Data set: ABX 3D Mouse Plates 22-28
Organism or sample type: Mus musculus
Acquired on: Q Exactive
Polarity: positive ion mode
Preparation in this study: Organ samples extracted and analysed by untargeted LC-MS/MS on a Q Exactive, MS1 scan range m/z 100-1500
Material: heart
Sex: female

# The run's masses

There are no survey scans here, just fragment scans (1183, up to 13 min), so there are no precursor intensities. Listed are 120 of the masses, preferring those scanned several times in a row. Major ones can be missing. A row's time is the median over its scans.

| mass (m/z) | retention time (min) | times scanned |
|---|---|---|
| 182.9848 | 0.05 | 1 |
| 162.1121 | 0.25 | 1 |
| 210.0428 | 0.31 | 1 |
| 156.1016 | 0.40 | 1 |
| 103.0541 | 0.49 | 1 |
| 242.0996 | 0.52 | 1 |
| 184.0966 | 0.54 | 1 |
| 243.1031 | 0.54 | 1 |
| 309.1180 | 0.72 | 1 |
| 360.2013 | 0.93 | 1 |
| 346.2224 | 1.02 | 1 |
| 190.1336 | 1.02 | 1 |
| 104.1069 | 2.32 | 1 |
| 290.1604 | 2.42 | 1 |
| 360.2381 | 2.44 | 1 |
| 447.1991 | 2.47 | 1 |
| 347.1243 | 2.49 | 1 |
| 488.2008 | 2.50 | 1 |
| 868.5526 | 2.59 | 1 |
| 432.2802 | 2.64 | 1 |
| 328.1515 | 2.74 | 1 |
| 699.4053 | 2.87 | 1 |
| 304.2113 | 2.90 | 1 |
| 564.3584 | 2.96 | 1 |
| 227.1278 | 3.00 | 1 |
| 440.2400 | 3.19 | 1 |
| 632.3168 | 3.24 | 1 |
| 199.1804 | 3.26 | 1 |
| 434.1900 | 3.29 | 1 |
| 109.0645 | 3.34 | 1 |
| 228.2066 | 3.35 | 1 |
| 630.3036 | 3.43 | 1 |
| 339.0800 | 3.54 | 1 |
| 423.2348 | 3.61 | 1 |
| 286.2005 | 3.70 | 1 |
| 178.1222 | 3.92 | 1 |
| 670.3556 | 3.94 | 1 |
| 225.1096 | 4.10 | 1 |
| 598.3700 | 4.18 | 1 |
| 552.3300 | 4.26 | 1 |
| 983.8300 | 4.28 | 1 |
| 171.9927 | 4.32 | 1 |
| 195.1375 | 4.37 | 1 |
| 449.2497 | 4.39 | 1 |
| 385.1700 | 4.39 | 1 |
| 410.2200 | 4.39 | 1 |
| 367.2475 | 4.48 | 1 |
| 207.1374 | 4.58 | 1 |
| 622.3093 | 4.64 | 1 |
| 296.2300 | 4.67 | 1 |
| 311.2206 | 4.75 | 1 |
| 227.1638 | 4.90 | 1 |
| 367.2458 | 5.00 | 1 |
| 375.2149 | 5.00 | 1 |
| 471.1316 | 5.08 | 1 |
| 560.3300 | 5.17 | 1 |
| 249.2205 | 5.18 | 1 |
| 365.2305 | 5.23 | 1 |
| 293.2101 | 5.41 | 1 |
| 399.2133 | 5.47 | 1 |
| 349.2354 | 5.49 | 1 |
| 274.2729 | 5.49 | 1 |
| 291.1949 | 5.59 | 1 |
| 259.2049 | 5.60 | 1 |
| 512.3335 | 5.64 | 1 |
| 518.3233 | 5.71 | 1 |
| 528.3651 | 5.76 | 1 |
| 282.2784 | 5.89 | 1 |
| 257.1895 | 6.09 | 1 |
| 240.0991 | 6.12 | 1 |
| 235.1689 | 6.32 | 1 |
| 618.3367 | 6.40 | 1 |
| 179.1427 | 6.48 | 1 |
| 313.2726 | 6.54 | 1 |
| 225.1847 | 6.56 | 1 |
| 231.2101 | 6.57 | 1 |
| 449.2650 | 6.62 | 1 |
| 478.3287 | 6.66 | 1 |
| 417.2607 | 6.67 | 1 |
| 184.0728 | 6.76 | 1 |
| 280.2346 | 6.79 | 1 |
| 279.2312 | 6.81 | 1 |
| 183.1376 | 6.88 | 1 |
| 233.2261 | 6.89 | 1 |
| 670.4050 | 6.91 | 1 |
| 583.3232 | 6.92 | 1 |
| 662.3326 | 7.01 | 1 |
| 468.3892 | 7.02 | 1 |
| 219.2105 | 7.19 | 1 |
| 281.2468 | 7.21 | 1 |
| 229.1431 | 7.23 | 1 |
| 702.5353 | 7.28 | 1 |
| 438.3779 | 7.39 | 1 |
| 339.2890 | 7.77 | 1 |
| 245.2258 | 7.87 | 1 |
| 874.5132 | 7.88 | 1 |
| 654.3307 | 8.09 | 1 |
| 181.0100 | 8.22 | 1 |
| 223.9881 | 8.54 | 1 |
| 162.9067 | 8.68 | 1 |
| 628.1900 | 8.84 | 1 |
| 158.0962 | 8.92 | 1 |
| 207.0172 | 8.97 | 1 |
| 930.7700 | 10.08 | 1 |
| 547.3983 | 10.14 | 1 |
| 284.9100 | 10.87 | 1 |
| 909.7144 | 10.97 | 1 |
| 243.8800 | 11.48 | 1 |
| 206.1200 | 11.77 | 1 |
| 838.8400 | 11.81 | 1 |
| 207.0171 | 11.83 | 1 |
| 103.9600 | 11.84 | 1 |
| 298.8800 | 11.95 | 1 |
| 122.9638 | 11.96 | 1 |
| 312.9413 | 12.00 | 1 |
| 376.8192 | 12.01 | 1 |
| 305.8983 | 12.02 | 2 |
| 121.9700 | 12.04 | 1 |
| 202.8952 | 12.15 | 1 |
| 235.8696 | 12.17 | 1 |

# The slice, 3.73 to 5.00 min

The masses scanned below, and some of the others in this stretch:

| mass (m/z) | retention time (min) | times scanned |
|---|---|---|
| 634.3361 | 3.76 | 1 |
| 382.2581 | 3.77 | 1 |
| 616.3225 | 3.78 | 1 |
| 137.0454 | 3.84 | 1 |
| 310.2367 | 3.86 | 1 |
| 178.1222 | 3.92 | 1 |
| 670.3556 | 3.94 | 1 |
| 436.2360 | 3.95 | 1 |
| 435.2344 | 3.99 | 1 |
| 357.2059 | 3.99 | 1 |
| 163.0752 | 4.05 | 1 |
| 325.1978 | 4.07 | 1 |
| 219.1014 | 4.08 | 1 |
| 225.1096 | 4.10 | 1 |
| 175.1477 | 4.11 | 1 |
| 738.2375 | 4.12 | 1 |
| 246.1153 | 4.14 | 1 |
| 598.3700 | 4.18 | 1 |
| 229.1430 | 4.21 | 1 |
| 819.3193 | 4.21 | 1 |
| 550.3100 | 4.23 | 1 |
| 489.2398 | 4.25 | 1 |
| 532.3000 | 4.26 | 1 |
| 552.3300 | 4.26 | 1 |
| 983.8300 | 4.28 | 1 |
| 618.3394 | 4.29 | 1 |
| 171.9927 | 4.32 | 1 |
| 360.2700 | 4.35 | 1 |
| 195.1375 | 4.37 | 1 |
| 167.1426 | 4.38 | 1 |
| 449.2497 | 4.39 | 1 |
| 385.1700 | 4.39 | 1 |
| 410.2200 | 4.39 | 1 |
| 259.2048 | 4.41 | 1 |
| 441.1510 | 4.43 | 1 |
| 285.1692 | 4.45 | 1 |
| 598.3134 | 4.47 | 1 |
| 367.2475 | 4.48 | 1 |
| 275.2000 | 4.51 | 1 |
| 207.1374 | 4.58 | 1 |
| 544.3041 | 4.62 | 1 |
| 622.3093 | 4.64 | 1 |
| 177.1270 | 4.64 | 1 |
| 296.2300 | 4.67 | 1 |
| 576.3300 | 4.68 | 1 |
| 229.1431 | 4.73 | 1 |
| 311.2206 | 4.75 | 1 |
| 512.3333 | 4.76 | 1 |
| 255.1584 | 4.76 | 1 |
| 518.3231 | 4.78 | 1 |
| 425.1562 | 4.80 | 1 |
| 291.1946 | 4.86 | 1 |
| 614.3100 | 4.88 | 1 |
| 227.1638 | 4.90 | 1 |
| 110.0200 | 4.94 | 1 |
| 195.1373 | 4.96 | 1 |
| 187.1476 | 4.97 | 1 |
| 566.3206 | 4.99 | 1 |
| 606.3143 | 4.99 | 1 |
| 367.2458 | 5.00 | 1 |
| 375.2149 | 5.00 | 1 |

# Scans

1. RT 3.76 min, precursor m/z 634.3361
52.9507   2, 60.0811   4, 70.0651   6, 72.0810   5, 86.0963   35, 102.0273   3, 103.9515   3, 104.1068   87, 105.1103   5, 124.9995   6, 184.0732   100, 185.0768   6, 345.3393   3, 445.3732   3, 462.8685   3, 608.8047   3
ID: Likely formula C30H52NO11P ([M+H]+, ion C30H53NO11P+). Confidence 0.72.
Assigned peaks:
m/z 60.0811 C3H10N+
m/z 70.0651 C4H8N+
m/z 72.0810 C4H10N+
m/z 86.0963 C5H12N+
m/z 104.1068 C5H14NO+
m/z 124.9995 C2H6O4P+
m/z 184.0732 C5H15NO4P+

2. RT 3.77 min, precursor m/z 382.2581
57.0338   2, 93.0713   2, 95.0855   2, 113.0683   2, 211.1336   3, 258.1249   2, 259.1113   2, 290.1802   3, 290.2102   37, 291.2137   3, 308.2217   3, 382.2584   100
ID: Best ion formula, uncertain: C21H36NO5+. Confidence 0.67.
Assigned peaks:
m/z 57.0338 C3H5O+
m/z 95.0855 C7H11+
m/z 211.1336 C12H19O3+
m/z 290.2102 C18H28NO2+ loss of C3H8O3
m/z 308.2217 C18H30NO3+ loss of C3H6O2
m/z 382.2584 C21H36NO5+ (precursor)
Ranked candidates for C21H35NO5 [M+H]+:
2,3-dihydroxypropyl 4-(11-hydroxyundecylamino)benzoate, O=C(OCC(O)CO)c1ccc(NCCCCCCCCCCCO)cc1, p=0.14
something else, p=0.86

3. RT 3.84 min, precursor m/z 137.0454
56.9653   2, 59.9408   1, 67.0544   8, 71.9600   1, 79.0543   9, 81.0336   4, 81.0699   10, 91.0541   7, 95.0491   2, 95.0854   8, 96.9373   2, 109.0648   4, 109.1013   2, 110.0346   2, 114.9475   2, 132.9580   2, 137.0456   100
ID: Ion formula C5H5N4O+; adduct and structure open.

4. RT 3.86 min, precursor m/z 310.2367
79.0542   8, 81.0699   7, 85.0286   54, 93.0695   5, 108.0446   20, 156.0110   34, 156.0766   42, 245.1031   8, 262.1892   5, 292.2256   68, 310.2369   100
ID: Best ion formula, uncertain: C18H32NO3+. Another ion of the same compound would help confirm this. Confidence 0.64.
Assigned peaks:
m/z 79.0542 C6H7+
m/z 81.0699 C6H9+
m/z 85.0286 C4H5O2+
m/z 93.0695 C7H9+
m/z 108.0446 C6H6NO+
m/z 292.2256 C18H30NO2+ loss of H2O
m/z 310.2369 C18H32NO3+ (precursor)

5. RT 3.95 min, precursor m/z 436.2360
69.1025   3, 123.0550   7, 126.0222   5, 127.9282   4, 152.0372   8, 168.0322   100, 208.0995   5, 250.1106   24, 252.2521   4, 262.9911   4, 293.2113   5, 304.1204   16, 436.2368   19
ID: Small ions: 123.0550 C6H7N2O+. Candidate ion formulas, none certain: C20H38NO7S+, score 0.23. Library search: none.

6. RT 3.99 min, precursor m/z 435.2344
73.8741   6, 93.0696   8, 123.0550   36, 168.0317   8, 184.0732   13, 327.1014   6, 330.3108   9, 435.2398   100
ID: Small ions: 123.0550 C6H7N2O+, 93.0696 C7H9+. Formula: undetermined. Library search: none.

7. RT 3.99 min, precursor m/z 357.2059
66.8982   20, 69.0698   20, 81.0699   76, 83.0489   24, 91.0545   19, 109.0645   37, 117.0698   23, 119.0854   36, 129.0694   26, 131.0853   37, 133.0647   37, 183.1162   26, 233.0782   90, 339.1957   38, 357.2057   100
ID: Best ion formula, uncertain: C22H29O4+. Confidence 0.73.
Assigned peaks:
m/z 69.0698 C5H9+
m/z 81.0699 C6H9+
m/z 83.0489 C5H7O+
m/z 91.0545 C7H7+
m/z 109.0645 C7H9O+
m/z 117.0698 C9H9+
m/z 119.0854 C9H11+
m/z 129.0694 C10H9+
m/z 131.0853 C10H11+
m/z 133.0647 C9H9O+
m/z 183.1162 C14H15+
m/z 339.1957 C22H27O3+ loss of H2O
m/z 357.2057 C22H29O4+ (precursor)

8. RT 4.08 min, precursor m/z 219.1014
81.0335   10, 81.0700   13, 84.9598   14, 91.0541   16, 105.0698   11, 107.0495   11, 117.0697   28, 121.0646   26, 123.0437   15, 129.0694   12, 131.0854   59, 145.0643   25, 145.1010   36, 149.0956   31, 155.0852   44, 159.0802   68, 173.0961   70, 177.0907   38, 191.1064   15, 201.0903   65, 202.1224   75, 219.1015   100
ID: Ion formula C13H15O3+; adduct and structure open. Confidence 1.00.
Assigned peaks:
m/z 81.0335 C5H5O+
m/z 81.0700 C6H9+
m/z 91.0541 C7H7+
m/z 105.0698 C8H9+
m/z 107.0495 C7H7O+
m/z 117.0697 C9H9+
m/z 121.0646 C8H9O+ loss of C5H6O2
m/z 123.0437 C7H7O2+ loss of C6H8O
m/z 129.0694 C10H9+ loss of C3H6O3
m/z 131.0854 C10H11+ loss of C3H4O3
m/z 145.0643 C10H9O+ loss of C3H6O2
m/z 145.1010 C11H13+ loss of C2H2O3
m/z 149.0956 C10H13O+ loss of C3H2O2
m/z 155.0852 C12H11+ loss of CH2O2 + H2O
m/z 159.0802 C11H11O+ loss of C2H4O2
m/z 173.0961 C12H13O+ loss of CH2O2
m/z 177.0907 C11H13O2+ loss of C2H2O
m/z 191.1064 C12H15O2+ loss of CO
m/z 201.0903 C13H13O2+ loss of H2O
m/z 219.1015 C13H15O3+ (precursor)

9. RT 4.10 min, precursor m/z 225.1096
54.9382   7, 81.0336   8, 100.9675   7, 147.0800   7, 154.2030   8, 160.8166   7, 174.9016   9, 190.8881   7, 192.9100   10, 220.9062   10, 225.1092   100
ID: Best ion formula, uncertain: C10H18NaO4+. Another ion of the same compound would help confirm this.

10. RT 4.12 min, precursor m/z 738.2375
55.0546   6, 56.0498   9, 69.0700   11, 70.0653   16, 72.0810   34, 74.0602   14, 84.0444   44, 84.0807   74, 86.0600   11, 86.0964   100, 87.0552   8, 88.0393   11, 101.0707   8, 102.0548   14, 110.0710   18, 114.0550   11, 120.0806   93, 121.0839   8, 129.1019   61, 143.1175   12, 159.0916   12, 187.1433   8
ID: Small ions: 159.0916 C10H11N2+, 143.1175 C7H15N2O+, 129.1019 C6H13N2O+, 120.0806 C8H10N+, 114.0550 C5H8NO2+, 110.0710 C5H8N3+, 102.0548 C4H8NO2+, 101.0707 C4H9N2O+, 88.0393 C3H6NO2+, 87.0552 C3H7N2O+, 86.0964 C5H12N+, 86.0600 C4H8NO+, 84.0807 C5H10N+, 84.0444 C4H6NO+, 74.0602 C3H8NO+, 72.0810 C4H10N+, 70.0653 C4H8N+, 69.0700 C5H9+, 56.0498 C3H6N+, 55.0546 C4H7+. Formula: undetermined. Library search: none.

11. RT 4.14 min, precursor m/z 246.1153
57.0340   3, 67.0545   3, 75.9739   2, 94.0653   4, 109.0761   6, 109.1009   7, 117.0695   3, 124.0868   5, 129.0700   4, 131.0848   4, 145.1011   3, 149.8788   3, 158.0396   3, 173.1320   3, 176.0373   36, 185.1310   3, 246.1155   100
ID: Candidate ion formulas, none certain: C11H20NO3S+, score 0.52. The first would be C11H19NO3S as [M+H]+. Under C11H20NO3S+: assigned ions: 176.0373 C6H10NO3S+, 145.1011 C11H13+, 131.0848 C10H11+, 129.0700 C10H9+, 117.0695 C9H9+, 109.1009 C8H13+, 94.0653 C6H8N+, 67.0545 C5H7+, 57.0340 C3H5O+. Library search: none.

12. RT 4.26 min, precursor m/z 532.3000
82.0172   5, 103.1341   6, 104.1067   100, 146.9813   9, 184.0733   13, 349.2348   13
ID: Likely formula C24H48NO8P ([M+Na]+, ion C24H48NNaO8P+). Confidence 0.90.
Assigned peaks:
m/z 104.1067 C5H14NO+
m/z 146.9813 C2H5NaO4P+
m/z 349.2348 C19H34NaO4+

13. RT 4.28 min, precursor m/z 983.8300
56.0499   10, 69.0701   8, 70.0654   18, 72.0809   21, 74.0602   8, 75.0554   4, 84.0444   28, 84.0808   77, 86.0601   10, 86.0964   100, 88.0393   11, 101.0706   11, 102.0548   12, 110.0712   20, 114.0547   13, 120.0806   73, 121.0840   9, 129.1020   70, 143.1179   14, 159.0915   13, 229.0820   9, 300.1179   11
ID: Small ions: 159.0915 C10H11N2+, 143.1179 C7H15N2O+, 129.1020 C6H13N2O+, 120.0806 C8H10N+, 114.0547 C5H8NO2+, 110.0712 C5H8N3+, 102.0548 C4H8NO2+, 101.0706 C4H9N2O+, 88.0393 C3H6NO2+, 86.0964 C5H12N+, 86.0601 C4H8NO+, 84.0808 C5H10N+, 84.0444 C4H6NO+, 74.0602 C3H8NO+, 72.0809 C4H10N+, 70.0654 C4H8N+, 69.0701 C5H9+, 56.0499 C3H6N+. Formula: undetermined. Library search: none.

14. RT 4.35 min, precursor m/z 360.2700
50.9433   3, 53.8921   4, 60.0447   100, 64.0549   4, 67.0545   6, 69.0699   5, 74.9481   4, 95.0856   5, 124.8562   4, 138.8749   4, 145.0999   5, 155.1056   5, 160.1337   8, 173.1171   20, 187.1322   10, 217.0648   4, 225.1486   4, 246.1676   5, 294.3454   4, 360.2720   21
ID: Small ions: 160.1337 C8H18NO2+, 95.0856 C7H11+, 67.0545 C5H7+, 60.0447 C2H6NO+. Formula: undetermined. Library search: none.

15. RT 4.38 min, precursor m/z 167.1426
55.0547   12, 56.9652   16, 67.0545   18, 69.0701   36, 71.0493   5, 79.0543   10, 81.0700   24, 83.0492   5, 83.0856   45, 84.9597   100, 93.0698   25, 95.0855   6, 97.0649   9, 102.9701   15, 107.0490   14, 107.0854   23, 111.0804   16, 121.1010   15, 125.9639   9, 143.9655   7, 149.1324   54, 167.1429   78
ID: Ion formula C11H19O+; adduct and structure open. Confidence 1.00.
Assigned peaks:
m/z 55.0547 C4H7+
m/z 67.0545 C5H7+
m/z 69.0701 C5H9+ loss of C6H10O
m/z 71.0493 C4H7O+ loss of C7H12
m/z 79.0543 C6H7+ loss of C5H12O
m/z 81.0700 C6H9+ loss of C5H10O
m/z 83.0492 C5H7O+ loss of C6H12
m/z 83.0856 C6H11+ loss of C5H8O
m/z 93.0698 C7H9+ loss of C4H10O
m/z 95.0855 C7H11+ loss of C4H8O
m/z 97.0649 C6H9O+ loss of C5H10
m/z 107.0854 C8H11+ loss of C3H8O
m/z 111.0804 C7H11O+ loss of C4H8
m/z 121.1010 C9H13+ loss of C2H6O
m/z 149.1324 C11H17+ loss of H2O
m/z 167.1429 C11H19O+ (precursor)

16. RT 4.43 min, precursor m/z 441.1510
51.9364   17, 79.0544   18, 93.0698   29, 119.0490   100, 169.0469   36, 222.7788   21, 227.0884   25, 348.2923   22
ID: Best ion formula, uncertain: C22H26NaO8+. Confidence 0.81.
Assigned peaks:
m/z 79.0544 C6H7+
m/z 93.0698 C7H9+
m/z 119.0490 C8H7O+
m/z 169.0469 C6H10NaO4+
m/z 227.0884 C9H16NaO5+

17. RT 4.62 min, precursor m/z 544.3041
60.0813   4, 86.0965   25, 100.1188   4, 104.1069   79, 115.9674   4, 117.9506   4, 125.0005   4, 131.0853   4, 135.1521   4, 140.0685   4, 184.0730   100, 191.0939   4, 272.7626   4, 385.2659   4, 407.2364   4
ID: Small ions: 104.1069 C5H14NO+, 86.0965 C5H12N+. Formula: undetermined. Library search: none.

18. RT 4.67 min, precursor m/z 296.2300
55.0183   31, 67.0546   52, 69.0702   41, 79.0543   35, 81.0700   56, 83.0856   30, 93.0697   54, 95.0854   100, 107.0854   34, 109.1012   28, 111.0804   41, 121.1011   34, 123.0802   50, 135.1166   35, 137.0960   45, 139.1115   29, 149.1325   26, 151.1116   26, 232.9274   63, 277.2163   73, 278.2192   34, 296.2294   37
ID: Tentatively the lipid FA 18:3;O (C18H30O3, [M+H]+). What was isolated is the M+1 isotope of that ion. Confidence 0.51.

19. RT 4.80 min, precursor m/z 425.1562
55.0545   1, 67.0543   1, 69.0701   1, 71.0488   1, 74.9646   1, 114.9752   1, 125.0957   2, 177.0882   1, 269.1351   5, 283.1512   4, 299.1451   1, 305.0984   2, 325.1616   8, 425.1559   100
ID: Best ion formula, uncertain: C22H26NaO7+.

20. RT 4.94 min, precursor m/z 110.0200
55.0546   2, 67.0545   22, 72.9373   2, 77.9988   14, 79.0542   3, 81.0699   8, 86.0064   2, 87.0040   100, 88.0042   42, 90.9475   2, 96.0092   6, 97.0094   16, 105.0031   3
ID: Likely inorganic or metal-containing ion. A better scan would help confirm this. Confidence 0.89.

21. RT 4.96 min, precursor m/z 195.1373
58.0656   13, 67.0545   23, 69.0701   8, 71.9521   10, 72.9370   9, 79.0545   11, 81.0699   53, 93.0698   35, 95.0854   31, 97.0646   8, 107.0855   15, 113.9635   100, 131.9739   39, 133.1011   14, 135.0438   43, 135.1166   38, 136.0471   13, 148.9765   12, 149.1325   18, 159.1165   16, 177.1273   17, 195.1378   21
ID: Ion formula C12H19O2+; adduct and structure open. Confidence 1.00.
Assigned peaks:
m/z 67.0545 C5H7+
m/z 69.0701 C5H9+
m/z 79.0545 C6H7+
m/z 81.0699 C6H9+
m/z 93.0698 C7H9+
m/z 95.0854 C7H11+
m/z 97.0646 C6H9O+ loss of C6H10O
m/z 107.0855 C8H11+ loss of C4H8O2
m/z 133.1011 C10H13+ loss of C2H6O2
m/z 135.1166 C10H15+ loss of C2H4O2
m/z 149.1325 C11H17+ loss of CH2O2
m/z 159.1165 C12H15+ loss of 2 H2O
m/z 177.1273 C12H17O+ loss of H2O
m/z 195.1378 C12H19O2+ (precursor)

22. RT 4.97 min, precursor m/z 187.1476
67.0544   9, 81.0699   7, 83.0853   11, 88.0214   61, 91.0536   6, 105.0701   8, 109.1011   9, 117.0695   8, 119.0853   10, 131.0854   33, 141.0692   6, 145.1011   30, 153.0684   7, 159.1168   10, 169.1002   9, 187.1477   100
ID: Best ion formula, uncertain: C14H19+. May be an in-source fragment. Confidence 0.75.
Assigned peaks:
m/z 67.0544 C5H7+
m/z 81.0699 C6H9+
m/z 83.0853 C6H11+
m/z 91.0536 C7H7+ loss of C7H12
m/z 105.0701 C8H9+ loss of C6H10
m/z 109.1011 C8H13+ loss of C6H6
m/z 117.0695 C9H9+ loss of C5H10
m/z 119.0853 C9H11+ loss of C5H8
m/z 131.0854 C10H11+ loss of C4H8
m/z 145.1011 C11H13+ loss of C3H6
m/z 159.1168 C12H15+ loss of C2H4
m/z 187.1477 C14H19+ (precursor)

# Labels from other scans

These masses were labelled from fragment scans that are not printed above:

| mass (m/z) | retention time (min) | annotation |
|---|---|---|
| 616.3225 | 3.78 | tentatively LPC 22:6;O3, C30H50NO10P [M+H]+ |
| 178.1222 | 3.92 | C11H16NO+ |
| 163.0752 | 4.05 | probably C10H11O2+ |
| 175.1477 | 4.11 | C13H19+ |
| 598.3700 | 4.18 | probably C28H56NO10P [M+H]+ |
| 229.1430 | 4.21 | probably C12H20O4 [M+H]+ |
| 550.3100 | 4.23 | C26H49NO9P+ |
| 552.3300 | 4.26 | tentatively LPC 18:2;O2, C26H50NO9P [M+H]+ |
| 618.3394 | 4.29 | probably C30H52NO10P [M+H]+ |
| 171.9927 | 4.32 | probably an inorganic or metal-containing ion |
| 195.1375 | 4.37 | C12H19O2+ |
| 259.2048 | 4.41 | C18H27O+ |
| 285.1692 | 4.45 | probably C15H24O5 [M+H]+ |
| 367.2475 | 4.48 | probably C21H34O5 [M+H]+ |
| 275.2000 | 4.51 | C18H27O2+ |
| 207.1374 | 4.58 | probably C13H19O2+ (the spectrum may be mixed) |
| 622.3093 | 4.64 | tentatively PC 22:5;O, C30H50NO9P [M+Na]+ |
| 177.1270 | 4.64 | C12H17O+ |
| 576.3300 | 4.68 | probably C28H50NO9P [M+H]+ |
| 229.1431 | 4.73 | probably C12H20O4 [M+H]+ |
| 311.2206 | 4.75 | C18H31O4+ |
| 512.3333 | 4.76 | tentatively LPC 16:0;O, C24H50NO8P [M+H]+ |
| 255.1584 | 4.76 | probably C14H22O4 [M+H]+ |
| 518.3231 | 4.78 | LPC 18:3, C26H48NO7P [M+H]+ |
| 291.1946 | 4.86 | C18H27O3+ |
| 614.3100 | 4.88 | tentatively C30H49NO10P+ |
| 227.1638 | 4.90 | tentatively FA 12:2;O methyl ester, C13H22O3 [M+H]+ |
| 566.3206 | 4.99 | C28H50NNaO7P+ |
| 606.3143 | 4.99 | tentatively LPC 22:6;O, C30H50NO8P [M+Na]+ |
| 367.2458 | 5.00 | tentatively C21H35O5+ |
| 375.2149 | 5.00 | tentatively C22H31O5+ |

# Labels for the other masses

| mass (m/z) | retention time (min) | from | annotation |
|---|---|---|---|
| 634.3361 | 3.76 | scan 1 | probably C30H52NO11P [M+H]+ |
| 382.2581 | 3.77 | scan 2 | tentatively C21H36NO5+ |
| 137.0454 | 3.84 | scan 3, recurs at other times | probably C5H5N4O+ (perhaps background, or a peak's tail) |
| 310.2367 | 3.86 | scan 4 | tentatively C18H32NO3+ |
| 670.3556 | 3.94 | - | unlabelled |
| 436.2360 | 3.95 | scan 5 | unlabelled |
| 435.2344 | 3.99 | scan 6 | unlabelled |
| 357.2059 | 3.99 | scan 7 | tentatively C22H29O4+ |
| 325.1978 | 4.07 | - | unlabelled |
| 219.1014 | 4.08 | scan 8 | C13H15O3+ |
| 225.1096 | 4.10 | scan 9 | tentatively C10H18NaO4+ |
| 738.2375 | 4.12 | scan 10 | unlabelled |
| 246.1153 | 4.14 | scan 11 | unlabelled |
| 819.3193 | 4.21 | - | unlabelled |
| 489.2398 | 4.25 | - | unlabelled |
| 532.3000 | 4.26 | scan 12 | probably C24H48NO8P [M+Na]+ |
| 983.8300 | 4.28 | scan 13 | unlabelled |
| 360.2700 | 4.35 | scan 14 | unlabelled |
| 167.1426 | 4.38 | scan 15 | C11H19O+ |
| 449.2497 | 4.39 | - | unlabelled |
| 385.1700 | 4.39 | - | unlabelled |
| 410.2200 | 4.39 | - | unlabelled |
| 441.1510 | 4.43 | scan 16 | tentatively C22H26NaO8+ |
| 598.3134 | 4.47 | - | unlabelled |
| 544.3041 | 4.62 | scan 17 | unlabelled |
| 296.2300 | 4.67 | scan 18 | perhaps an isotope peak of C18H31O3+ |
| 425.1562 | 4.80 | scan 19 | tentatively C22H26NaO7+ |
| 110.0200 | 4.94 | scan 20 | probably an inorganic or metal-containing ion |
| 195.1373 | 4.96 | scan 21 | C12H19O2+ |
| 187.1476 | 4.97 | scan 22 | tentatively C14H19+ |